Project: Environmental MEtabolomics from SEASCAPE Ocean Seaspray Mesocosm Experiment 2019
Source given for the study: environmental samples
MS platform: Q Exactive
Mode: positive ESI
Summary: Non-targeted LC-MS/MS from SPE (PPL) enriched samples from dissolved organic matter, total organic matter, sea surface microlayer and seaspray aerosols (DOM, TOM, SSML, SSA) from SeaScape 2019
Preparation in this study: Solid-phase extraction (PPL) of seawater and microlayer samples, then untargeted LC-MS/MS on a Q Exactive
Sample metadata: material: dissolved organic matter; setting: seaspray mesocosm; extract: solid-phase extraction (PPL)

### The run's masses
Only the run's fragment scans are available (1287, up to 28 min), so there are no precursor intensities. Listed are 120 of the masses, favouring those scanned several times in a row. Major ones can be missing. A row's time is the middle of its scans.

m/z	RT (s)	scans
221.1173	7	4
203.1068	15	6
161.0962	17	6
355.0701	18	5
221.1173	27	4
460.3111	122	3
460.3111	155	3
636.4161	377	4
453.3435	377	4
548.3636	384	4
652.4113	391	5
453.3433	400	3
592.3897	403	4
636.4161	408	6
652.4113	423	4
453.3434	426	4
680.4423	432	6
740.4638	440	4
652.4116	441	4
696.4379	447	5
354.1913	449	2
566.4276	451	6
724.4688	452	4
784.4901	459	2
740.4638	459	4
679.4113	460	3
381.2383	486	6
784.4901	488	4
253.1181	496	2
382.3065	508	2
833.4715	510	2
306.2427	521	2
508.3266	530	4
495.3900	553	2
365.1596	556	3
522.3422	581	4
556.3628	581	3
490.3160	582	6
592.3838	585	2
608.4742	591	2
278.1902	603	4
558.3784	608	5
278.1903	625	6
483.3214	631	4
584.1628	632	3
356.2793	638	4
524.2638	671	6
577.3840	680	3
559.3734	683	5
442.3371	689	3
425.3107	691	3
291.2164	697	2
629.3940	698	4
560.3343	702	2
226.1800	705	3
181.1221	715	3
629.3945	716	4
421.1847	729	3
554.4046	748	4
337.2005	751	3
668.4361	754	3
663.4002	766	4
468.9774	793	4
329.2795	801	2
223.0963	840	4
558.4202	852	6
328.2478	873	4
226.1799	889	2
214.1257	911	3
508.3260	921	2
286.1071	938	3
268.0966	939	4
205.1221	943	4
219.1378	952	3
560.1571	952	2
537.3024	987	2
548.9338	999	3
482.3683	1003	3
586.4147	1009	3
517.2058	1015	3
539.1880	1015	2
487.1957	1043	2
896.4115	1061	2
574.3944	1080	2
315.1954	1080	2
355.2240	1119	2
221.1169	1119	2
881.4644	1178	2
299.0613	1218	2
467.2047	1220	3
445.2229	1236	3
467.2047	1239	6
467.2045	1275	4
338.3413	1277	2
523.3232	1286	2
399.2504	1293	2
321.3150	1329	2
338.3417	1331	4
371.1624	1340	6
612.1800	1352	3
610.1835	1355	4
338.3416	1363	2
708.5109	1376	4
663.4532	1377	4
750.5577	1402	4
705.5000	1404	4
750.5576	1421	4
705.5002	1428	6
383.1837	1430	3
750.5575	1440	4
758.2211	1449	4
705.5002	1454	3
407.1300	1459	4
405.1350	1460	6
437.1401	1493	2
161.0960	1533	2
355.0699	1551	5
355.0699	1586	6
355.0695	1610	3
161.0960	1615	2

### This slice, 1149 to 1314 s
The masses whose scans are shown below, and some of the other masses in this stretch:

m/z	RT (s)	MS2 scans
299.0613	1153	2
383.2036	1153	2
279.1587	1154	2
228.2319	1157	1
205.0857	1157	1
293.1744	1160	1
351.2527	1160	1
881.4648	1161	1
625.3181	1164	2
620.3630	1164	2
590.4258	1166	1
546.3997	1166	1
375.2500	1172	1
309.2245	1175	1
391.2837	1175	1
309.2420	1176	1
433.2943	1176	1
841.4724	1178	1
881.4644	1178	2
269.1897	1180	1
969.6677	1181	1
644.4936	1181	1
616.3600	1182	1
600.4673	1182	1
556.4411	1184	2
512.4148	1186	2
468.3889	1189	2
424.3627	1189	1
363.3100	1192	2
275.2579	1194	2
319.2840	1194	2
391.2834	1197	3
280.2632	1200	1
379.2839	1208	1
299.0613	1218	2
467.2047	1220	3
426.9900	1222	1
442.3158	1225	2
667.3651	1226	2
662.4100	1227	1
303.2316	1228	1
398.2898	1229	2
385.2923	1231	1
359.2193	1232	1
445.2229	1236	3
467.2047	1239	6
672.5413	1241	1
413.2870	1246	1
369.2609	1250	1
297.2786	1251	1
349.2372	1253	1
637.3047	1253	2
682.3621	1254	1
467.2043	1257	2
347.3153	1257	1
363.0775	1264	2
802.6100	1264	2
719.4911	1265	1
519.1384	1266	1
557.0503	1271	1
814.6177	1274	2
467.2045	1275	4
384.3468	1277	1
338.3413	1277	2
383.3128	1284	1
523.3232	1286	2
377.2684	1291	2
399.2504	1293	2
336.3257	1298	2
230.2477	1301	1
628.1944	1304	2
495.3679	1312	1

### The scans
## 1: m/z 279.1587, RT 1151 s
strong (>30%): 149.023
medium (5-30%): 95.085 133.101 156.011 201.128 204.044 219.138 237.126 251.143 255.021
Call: C16H23O4+; most likely C16H22O4 as [M+H]+. No structure assigned. (p = 0.71). Likely class: Benzene and substituted derivatives.
Ranked candidates for C16H22O4 [M+H]+: Dibutyl phthalate, CCCCOC(=O)c1ccccc1C(=O)OCCCC (0.10) | Diisobutyl phthalate, CC(C)COC(=O)c1ccccc1C(=O)OCC(C)C (0.08) | Octyl hydrogen phthalate, CCCCCCCCOC(=O)c1ccccc1C(=O)O (0.06) | other (0.76)
Peak formulas, by exact mass: 95.085 = C7H11+ (loss of C9H12O4) | 133.101 = C10H13+ (loss of C6H10O4) | 149.023 = C8H5O3+ (loss of C8H18O) | 201.128 = C14H17O+ (loss of C2H6O3) | 219.138 = C14H19O2+ (loss of C2H4O2)

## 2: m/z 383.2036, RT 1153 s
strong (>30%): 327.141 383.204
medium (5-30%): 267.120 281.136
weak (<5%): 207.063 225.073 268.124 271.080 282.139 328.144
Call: Likely Tributyl citrate, CCCCOC(=O)CC(O)(CC(=O)OCCCC)C(=O)OCCCC (C18H32O7, [M+Na]+). (p = 0.87). Likely class: Carboxylic acids and derivatives.
Ranked candidates for C18H32O7 [M+Na]+: Tributyl citrate, CCCCOC(=O)CC(O)(CC(=O)OCCCC)C(=O)OCCCC (0.87) | tris(2-methylpropyl) 2-hydroxypropane-1,2,3-tricarboxylate, CC(C)COC(=O)CC(O)(CC(=O)OCC(C)C)C(=O)OCC(C)C (0.06) | other (0.07)
Peak formulas, by exact mass: 207.063 = C9H12NaO4+ (loss of C9H20O3) | 225.073 = C9H14NaO5+ (loss of C9H18O2) | 267.120 = C12H20NaO5+ (loss of C6H12O2) | 281.136 = C13H22NaO5+ (loss of C5H10O2) | 327.141 = C14H24NaO7+ (loss of C4H8) | 383.204 = C18H32NaO7+ precursor

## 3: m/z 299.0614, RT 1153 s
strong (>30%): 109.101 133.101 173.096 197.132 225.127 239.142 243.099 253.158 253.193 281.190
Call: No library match. No formula scored well.

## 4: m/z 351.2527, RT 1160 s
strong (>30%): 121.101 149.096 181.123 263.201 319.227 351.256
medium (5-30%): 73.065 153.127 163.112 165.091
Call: Ion formula C21H35O4+; adduct and structure open. (p = 1.00).
Peak formulas, by exact mass: 73.065 = C4H9O+ | 121.101 = C9H13+ | 149.096 = C10H13O+ | 153.127 = C10H17O+ (loss of C11H18O3) | 163.112 = C11H15O+ (loss of C10H20O3) | 165.091 = C10H13O2+ (loss of C11H22O2) | 181.123 = C11H17O2+ (loss of C10H18O2) | 263.201 = C17H27O2+ (loss of C4H8O2) | 319.227 = C20H31O3+ (loss of CH4O) | 351.256 = C21H35O4+ precursor

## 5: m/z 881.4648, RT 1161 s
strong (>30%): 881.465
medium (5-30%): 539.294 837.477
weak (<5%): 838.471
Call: Ion formula probably C47H70NaO14+. (p = 0.69).
Peak formulas, by exact mass: 837.477 = C46H70NaO12+ (loss of CO2) | 881.465 = C47H70NaO14+ precursor

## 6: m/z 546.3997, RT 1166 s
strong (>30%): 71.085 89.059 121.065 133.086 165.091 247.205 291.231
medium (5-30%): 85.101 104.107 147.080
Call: C29H56NO8+; most likely C29H52O8 as [M+NH4]+. No structure assigned. (p = 0.97). Likely class: Phenol ethers.
Ranked candidates for C29H52O8 [M+NH4]+: CCCCCCCCCc1ccc(OCCOCCOCCOCCOCCOCCOCCO)cc1 (0.49) | CCCCCCC(C)(C)c1ccc(OCCOCCOCCOCCOCCOCCOCCO)cc1 (0.06) | CCC(C)CCC(CC)c1ccc(OCCOCCOCCOCCOCCOCCOCCO)cc1 (0.05) | CC(C)CCCCCCc1ccc(OCCOCCOCCOCCOCCOCCOCCO)cc1 (0.03) | other (0.37)
Peak formulas, by exact mass: 71.085 = C5H11+ | 85.101 = C6H13+ | 121.065 = C8H9O+ | 147.080 = C10H11O+ | 165.091 = C10H13O2+ | 247.205 = C17H27O+ | 291.231 = C19H31O2+

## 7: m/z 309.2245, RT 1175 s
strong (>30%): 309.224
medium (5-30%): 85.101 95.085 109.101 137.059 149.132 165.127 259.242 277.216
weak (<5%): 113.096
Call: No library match. No formula scored well. By mass alone: 165.127 C11H17O+, 149.132 C11H17+, 113.096 C7H13O+, 109.101 C8H13+, 95.085 C7H11+, 85.101 C6H13+.

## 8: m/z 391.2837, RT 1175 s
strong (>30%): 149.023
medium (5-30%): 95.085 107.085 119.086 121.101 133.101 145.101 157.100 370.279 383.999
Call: C24H39O4+; most likely C24H38O4 as [M+H]+. No structure assigned. (p = 0.88). Likely class: Benzene and substituted derivatives.
Ranked candidates for C24H38O4 [M+H]+: Dioctyl Phthalate, CCCCCCCCOC(=O)c1ccccc1C(=O)OCCCCCCCC (0.06) | Di-n-2-propylpentylphthalate, CCCC(CCC)COC(=O)c1ccccc1C(=O)OCC(CCC)CCC (0.04) | other (0.90)
Peak formulas, by exact mass: 95.085 = C7H11+ | 107.085 = C8H11+ | 119.086 = C9H11+ | 121.101 = C9H13+ | 133.101 = C10H13+ | 145.101 = C11H13+ | 149.023 = C8H5O3+ | 157.100 = C12H13+

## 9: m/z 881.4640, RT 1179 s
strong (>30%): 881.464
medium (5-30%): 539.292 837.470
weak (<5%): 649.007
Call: Ion formula C47H70NaO14+; adduct and structure open. This scan alone may not settle the call.

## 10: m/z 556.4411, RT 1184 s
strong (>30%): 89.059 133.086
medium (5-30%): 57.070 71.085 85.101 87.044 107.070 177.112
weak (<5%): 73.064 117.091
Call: Tentatively Octaethylene glycol monododecyl ether, CCCCCCCCCCCCOCCOCCOCCOCCOCCOCCOCCOCCO or a related isomer (C28H58O9, [M+NH4]+). (p = 0.54). Likely class: Organooxygen compounds.
Peak formulas, by exact mass: 57.070 = C4H9+ | 71.085 = C5H11+ | 73.064 = C4H9O+ | 85.101 = C6H13+ | 87.044 = C4H7O2+ | 89.059 = C4H9O2+ | 107.070 = C4H11O3+ | 117.091 = C6H13O2+ | 133.086 = C6H13O3+ | 177.112 = C8H17O4+

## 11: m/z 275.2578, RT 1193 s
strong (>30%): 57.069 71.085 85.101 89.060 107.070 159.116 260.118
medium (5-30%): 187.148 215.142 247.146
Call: Tentatively 2-(2-dodecoxyethoxy)ethanol, CCCCCCCCCCCCOCCOCCO or a related isomer (C16H34O3, [M+H]+).

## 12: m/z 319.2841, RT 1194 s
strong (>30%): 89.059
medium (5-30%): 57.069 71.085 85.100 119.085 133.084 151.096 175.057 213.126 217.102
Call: Likely Triethylene Glycol Monododecyl Ether, CCCCCCCCCCCCOCCOCCOCCO or a close isomer (C18H38O4, [M+H]+). (p = 0.72). Likely class: Organooxygen compounds.
Peak formulas, by exact mass: 57.069 = C4H9+ | 71.085 = C5H11+ | 85.100 = C6H13+ | 119.085 = C9H11+ | 151.096 = C6H15O4+ (loss of C12H24)

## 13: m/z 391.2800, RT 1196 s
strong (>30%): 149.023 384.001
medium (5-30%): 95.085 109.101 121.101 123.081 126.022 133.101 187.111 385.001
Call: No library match. No formula scored well. By mass alone: 133.101 C10H13+, 123.081 C8H11O+, 121.101 C9H13+, 109.101 C8H13+, 95.085 C7H11+.

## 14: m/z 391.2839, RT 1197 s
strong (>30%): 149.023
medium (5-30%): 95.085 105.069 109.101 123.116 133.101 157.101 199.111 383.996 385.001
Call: C24H39O4+; most likely C24H38O4 as [M+H]+. No structure assigned. (p = 0.84). Likely class: Benzene and substituted derivatives.
Peak formulas, by exact mass: 95.085 = C7H11+ | 105.069 = C8H9+ | 109.101 = C8H13+ | 133.101 = C10H13+ | 149.023 = C8H5O3+ | 157.101 = C12H13+ | 199.111 = C14H15O+

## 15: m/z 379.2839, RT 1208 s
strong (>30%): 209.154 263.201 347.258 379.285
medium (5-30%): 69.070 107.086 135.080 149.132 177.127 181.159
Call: C23H39O4+; most likely C23H38O4 as [M+H]+. No structure assigned. (p = 0.82).
Peak formulas, by exact mass: 69.070 = C5H9+ | 107.086 = C8H11+ | 135.080 = C9H11O+ | 149.132 = C11H17+ | 177.127 = C12H17O+ | 181.159 = C12H21O+ (loss of C11H18O3) | 209.154 = C13H21O2+ (loss of C10H18O2) | 263.201 = C17H27O2+ (loss of C6H12O2) | 347.258 = C22H35O3+ (loss of CH4O) | 379.285 = C23H39O4+ precursor

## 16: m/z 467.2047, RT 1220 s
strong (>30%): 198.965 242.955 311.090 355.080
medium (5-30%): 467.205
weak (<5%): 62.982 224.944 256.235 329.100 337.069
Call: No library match. Tentative formulas, best first: C19H35N2O9S+, score 0.09.

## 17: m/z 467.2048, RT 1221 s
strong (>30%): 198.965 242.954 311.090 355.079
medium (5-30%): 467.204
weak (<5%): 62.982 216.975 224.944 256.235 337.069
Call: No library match. Tentative formulas, best first: C19H35N2O9S+, score 0.48.

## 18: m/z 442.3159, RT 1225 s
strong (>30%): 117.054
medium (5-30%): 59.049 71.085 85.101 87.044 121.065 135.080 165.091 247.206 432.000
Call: Tentatively CCCCCCCCCc1ccc(OCCOCCOCCOCC(=O)OC)cc1 or a related isomer (C24H40O6, [M+NH4]+). (p = 0.52). Likely class: Phenol ethers.
Ranked candidates for C24H40O6 [M+NH4]+: CCCCCCCCCc1ccc(OCCOCCOCCOCC(=O)OC)cc1 (0.43) | CCCCCCC(C)(C)c1ccc(OCCOCCOCCOCC(=O)OC)cc1 (in silico) (0.04) | other (0.53)
Peak formulas, by exact mass: 59.049 = C3H7O+ | 71.085 = C5H11+ | 85.101 = C6H13+ | 87.044 = C4H7O2+ | 117.054 = C5H9O3+ | 121.065 = C8H9O+ | 135.080 = C9H11O+ | 165.091 = C10H13O2+ | 247.206 = C17H27O+ (loss of C7H17NO5)

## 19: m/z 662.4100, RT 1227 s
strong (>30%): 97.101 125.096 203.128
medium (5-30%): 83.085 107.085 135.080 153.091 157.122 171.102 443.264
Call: C33H60NO12+; most likely C33H56O12 as [M+NH4]+. No structure assigned. (p = 0.97).
Ranked candidates for C33H56O12 [M+NH4]+: COC(=O)CCCCCCCC(=O)OCC(COC(=O)CCCCCCCC(=O)OC)OC(=O)CCCCCCCC(=O)OC (in silico) (0.17) | other (0.83)
Peak formulas, by exact mass: 83.085 = C6H11+ | 97.101 = C7H13+ | 107.085 = C8H11+ | 125.096 = C8H13O+ | 135.080 = C9H11O+ | 153.091 = C9H13O2+ | 157.122 = C9H17O2+ | 171.102 = C9H15O3+ | 203.128 = C10H19O4+ | 443.264 = C23H39O8+

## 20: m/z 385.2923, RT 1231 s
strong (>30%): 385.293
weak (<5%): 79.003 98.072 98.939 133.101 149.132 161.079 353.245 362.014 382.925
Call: Ion formula C20H42NaO5+; adduct and structure open. This ion alone may not settle the call.

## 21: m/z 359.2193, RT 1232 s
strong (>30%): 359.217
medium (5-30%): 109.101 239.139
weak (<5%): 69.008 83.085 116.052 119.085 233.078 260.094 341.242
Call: Ion formula probably C20H32NaO4+. (p = 0.82).
Ranked candidates for C20H32O4 [M+Na]+: Dihydroflexibilide, CC1=CCCC(C)(O)C2CC(CCC3(C)OC3CC1)C(C)C(=O)O2 (0.20) | CC1CCC2C(=O)C3OC3(C)CCC3OC3(C)CCC1(C)C2CO (0.04) | other (0.76)
Peak formulas, by exact mass: 83.085 = C6H11+ | 109.101 = C8H13+ | 119.085 = C9H11+ | 233.078 = C11H14NaO4+ (loss of C9H18) | 239.139 = C15H20NaO+ (loss of C5H12O3) | 359.217 = C20H32NaO4+ precursor

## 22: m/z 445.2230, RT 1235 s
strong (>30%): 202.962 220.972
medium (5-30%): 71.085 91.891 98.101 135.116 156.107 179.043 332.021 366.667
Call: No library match. No formula scored well. By mass alone: 71.085 C5H11+.

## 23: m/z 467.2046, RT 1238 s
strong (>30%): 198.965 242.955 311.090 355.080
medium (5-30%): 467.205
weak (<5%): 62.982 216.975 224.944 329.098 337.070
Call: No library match. Tentative formulas, best first: C19H35N2O9S+, score 0.20.

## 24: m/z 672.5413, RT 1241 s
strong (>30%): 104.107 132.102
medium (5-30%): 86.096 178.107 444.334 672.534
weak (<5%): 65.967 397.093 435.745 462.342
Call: C38H74NO8+; most likely C38H73NO8 as [M+H]+. No structure assigned. (p = 0.98). Likely class: Glycerolipids.
Peak formulas, by exact mass: 86.096 = C5H12N+ | 104.107 = C5H14NO+ | 132.102 = C6H14NO2+ | 178.107 = C7H16NO4+ | 672.534 = C38H74NO8+ precursor

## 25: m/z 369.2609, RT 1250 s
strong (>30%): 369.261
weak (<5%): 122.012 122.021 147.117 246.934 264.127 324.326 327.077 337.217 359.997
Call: Ion formula probably C19H38NaO5+. This ion alone may not settle the call.

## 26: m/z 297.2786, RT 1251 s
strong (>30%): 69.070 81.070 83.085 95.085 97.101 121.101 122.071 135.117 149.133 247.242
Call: Tentatively the lipid FA 18:1 methyl ester (C19H36O2, [M+H]+). (p = 0.64).
Peak formulas, by exact mass: 69.070 = C5H9+ | 81.070 = C6H9+ | 83.085 = C6H11+ | 95.085 = C7H11+ | 97.101 = C7H13+ | 121.101 = C9H13+ | 135.117 = C10H15+ | 149.133 = C11H17+ | 247.242 = C18H31+

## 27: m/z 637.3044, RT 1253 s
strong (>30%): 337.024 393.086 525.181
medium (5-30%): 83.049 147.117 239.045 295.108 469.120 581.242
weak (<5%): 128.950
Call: Tentatively CC(C)(C)c1ccc(OP2(=O)OCC3(CO2)COP(=O)(Oc2ccc(C(C)(C)C)cc2C(C)(C)C)OC3)c(C(C)(C)C)c1 (C33H50O8P2, [M+H]+). (p = 0.64).
Ranked candidates for C33H50O8P2 [M+H]+: CC(C)(C)c1ccc(OP2(=O)OCC3(CO2)COP(=O)(Oc2ccc(C(C)(C)C)cc2C(C)(C)C)OC3)c(C(C)(C)C)c1 (0.64) | other (0.36)
Peak formulas, by exact mass: 83.049 = C5H7O+ | 147.117 = C11H15+ | 239.045 = C11H12O4P+ | 295.108 = C15H20O4P+ | 337.024 = C11H15O8P2+ | 393.086 = C15H23O8P2+ | 525.181 = C25H35O8P2+ (loss of C8H16) | 581.242 = C29H43O8P2+ (loss of C4H8)

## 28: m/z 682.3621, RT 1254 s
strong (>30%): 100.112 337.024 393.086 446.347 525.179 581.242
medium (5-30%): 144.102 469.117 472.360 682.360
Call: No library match. No formula scored well. By mass alone: 144.102 C7H14NO2+, 100.112 C6H14N+.

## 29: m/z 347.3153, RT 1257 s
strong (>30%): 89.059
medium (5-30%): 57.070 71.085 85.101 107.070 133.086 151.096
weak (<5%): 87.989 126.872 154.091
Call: Tentatively 2-[2-(2-tetradecoxyethoxy)ethoxy]ethanol, CCCCCCCCCCCCCCOCCOCCOCCO or a related isomer (C20H42O4, [M+H]+). (p = 0.52). Likely class: Organooxygen compounds.
Ranked candidates for C20H42O4 [M+H]+: 2-[2-(2-tetradecoxyethoxy)ethoxy]ethanol, CCCCCCCCCCCCCCOCCOCCOCCO (0.44) | other (0.56)
Peak formulas, by exact mass: 57.070 = C4H9+ | 71.085 = C5H11+ | 85.101 = C6H13+ | 107.070 = C4H11O3+ | 151.096 = C6H15O4+ (loss of C14H28)

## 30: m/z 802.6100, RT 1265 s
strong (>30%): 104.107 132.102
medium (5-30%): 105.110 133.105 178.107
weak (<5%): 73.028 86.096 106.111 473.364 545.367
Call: Ion formula probably C48H82NO8+.

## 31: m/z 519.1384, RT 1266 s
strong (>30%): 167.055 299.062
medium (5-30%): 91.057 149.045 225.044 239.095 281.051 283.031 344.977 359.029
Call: Likely siloxane background ion. (p = 0.95)

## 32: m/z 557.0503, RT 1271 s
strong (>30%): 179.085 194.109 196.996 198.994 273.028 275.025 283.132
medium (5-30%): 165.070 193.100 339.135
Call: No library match. No formula scored well.

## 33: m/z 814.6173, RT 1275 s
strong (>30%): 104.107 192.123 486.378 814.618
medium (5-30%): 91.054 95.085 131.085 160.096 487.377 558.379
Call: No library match. No formula scored well. By mass alone: 160.096 C7H14NO3+, 131.085 C10H11+, 104.107 C5H14NO+, 95.085 C7H11+, 91.054 C7H7+.

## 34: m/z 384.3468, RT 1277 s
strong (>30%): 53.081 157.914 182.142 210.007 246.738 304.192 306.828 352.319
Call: C23H46NO3+; most likely C23H45NO3 as [M+H]+. No structure assigned.

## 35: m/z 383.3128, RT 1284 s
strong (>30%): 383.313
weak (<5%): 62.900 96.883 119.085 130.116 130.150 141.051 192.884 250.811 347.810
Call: Ion formula probably C21H44NaO4+. This ion alone may not settle the call.

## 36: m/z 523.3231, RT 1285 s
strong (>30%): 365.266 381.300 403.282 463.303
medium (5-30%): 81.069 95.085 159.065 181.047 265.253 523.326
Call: C27H48NaO8+; most likely C27H48O8 as [M+Na]+. No structure assigned. (p = 0.99).
Peak formulas, by exact mass: 81.069 = C6H9+ | 95.085 = C7H11+ | 159.065 = C7H11O4+ | 181.047 = C7H10NaO4+ | 265.253 = C18H33O+ | 365.266 = C20H38NaO4+ (loss of C7H10O4) | 381.300 = C23H41O4+ (loss of C4H7NaO4) | 403.282 = C23H40NaO4+ (loss of C4H8O4) | 463.303 = C25H44NaO6+ (loss of C2H4O2) | 523.326 = C27H48NaO8+ precursor

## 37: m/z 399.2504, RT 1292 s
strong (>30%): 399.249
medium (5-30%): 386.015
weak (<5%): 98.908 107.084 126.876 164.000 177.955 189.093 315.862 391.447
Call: Ion formula C23H36NaO4+; adduct and structure open. This ion alone may not settle the call.

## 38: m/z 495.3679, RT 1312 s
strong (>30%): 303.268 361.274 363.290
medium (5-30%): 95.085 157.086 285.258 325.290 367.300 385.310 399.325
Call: C29H51O6+; most likely C29H50O6 as [M+H]+. No structure assigned. (p = 0.93).
Peak formulas, by exact mass: 95.085 = C7H11+ | 157.086 = C8H13O3+ | 285.258 = C21H33+ | 303.268 = C21H35O+ (loss of C8H16O5) | 361.274 = C23H37O3+ (loss of C6H14O3) | 385.310 = C26H41O2+ | 399.325 = C27H43O2+

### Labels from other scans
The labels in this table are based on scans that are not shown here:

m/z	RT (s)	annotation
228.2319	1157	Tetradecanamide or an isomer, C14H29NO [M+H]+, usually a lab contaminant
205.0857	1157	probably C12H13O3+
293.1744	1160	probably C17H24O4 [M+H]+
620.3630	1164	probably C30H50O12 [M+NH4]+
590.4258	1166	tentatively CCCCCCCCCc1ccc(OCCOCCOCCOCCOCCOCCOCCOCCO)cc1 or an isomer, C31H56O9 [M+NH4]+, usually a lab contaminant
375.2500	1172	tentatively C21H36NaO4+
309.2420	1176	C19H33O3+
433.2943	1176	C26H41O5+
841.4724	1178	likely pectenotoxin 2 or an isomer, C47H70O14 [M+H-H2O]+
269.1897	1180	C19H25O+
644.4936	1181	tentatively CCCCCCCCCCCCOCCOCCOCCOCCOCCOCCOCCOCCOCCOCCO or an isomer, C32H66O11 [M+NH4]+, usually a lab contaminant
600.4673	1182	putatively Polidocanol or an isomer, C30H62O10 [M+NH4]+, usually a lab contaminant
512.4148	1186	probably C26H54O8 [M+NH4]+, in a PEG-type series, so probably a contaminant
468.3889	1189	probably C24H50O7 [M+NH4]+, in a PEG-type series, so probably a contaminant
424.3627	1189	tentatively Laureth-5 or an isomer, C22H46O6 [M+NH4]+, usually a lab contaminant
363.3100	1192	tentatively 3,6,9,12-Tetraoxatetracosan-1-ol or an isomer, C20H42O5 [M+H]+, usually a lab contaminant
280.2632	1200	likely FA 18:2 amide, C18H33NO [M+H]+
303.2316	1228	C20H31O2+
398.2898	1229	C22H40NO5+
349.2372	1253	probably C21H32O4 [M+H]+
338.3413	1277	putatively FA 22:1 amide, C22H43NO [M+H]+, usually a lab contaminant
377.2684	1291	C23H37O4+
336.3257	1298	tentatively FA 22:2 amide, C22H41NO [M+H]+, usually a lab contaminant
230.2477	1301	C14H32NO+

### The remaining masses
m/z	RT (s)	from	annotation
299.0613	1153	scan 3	unknown
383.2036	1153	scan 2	likely Tributyl citrate, C18H32O7 [M+Na]+, usually a lab contaminant
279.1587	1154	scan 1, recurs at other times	probably C16H22O4 [M+H]+ (perhaps background, or a peak's tail)
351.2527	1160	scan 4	C21H35O4+
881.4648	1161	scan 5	tentatively C47H70NaO14+
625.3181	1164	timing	probably [M+Na]+ of the molecule that gives 620.3630 (C30H50O12)
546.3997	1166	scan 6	probably C29H52O8 [M+NH4]+
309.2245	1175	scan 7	unknown
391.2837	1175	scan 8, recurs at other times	probably C24H38O4 [M+H]+ (perhaps background, or a peak's tail)
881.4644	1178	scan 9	probably C47H70NaO14+
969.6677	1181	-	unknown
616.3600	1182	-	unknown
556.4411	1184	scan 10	tentatively Octaethylene glycol monododecyl ether or an isomer, C28H58O9 [M+NH4]+, usually a lab contaminant
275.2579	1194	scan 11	tentatively 2-(2-dodecoxyethoxy)ethanol or an isomer, C16H34O3 [M+H]+, usually a lab contaminant
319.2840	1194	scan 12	likely Triethylene Glycol Monododecyl Ether or an isomer, C18H38O4 [M+H]+, usually a lab contaminant
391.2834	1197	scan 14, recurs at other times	probably C24H38O4 [M+H]+ (perhaps background, or a peak's tail)
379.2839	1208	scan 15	probably C23H38O4 [M+H]+
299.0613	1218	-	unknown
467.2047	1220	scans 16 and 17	unknown
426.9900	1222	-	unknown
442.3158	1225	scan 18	tentatively CCCCCCCCCc1ccc(OCCOCCOCCOCC(=O)OC)cc1 or an isomer, C24H40O6 [M+NH4]+, usually a lab contaminant
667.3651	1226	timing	probably [M+Na]+ of the molecule that gives 662.4100 (C33H56O12)
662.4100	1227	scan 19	probably C33H56O12 [M+NH4]+
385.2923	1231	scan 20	probably C20H42NaO5+
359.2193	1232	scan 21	tentatively C20H32NaO4+
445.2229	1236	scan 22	unknown
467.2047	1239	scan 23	unknown
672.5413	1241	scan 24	probably C38H73NO8 [M+H]+
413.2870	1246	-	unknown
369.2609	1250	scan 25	tentatively C19H38NaO5+
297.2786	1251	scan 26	tentatively FA 18:1 methyl ester, C19H36O2 [M+H]+
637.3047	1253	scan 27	tentatively CC(C)(C)c1ccc(OP2(=O)OCC3(CO2)COP(=O)(Oc2ccc(C(C)(C)C)cc2C(C)(C)C)OC3)c(C(C)(C)C)c1, C33H50O8P2 [M+H]+, usually a lab contaminant
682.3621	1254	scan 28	unknown
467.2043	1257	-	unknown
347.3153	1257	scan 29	tentatively 2-[2-(2-tetradecoxyethoxy)ethoxy]ethanol or an isomer, C20H42O4 [M+H]+, usually a lab contaminant
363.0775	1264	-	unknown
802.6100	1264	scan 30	perhaps an isotope peak of C48H82NO8+
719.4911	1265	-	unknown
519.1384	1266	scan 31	probably a siloxane background ion
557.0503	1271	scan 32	unknown
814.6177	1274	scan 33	unknown
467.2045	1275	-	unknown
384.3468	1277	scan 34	probably C23H45NO3 [M+H]+
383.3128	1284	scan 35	tentatively C21H44NaO4+
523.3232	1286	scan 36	probably C27H48O8 [M+Na]+
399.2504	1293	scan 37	probably C23H36NaO4+
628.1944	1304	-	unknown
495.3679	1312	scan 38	probably C29H50O6 [M+H]+

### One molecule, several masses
- At 1164 s, 2 masses probably come from one molecule, C30H50O12: 620.3630 [M+NH4]+ and 625.3181 [M+Na]+.
- At 1227 s, 2 masses probably come from one molecule, C33H56O12: 662.4100 [M+NH4]+ and 667.3651 [M+Na]+.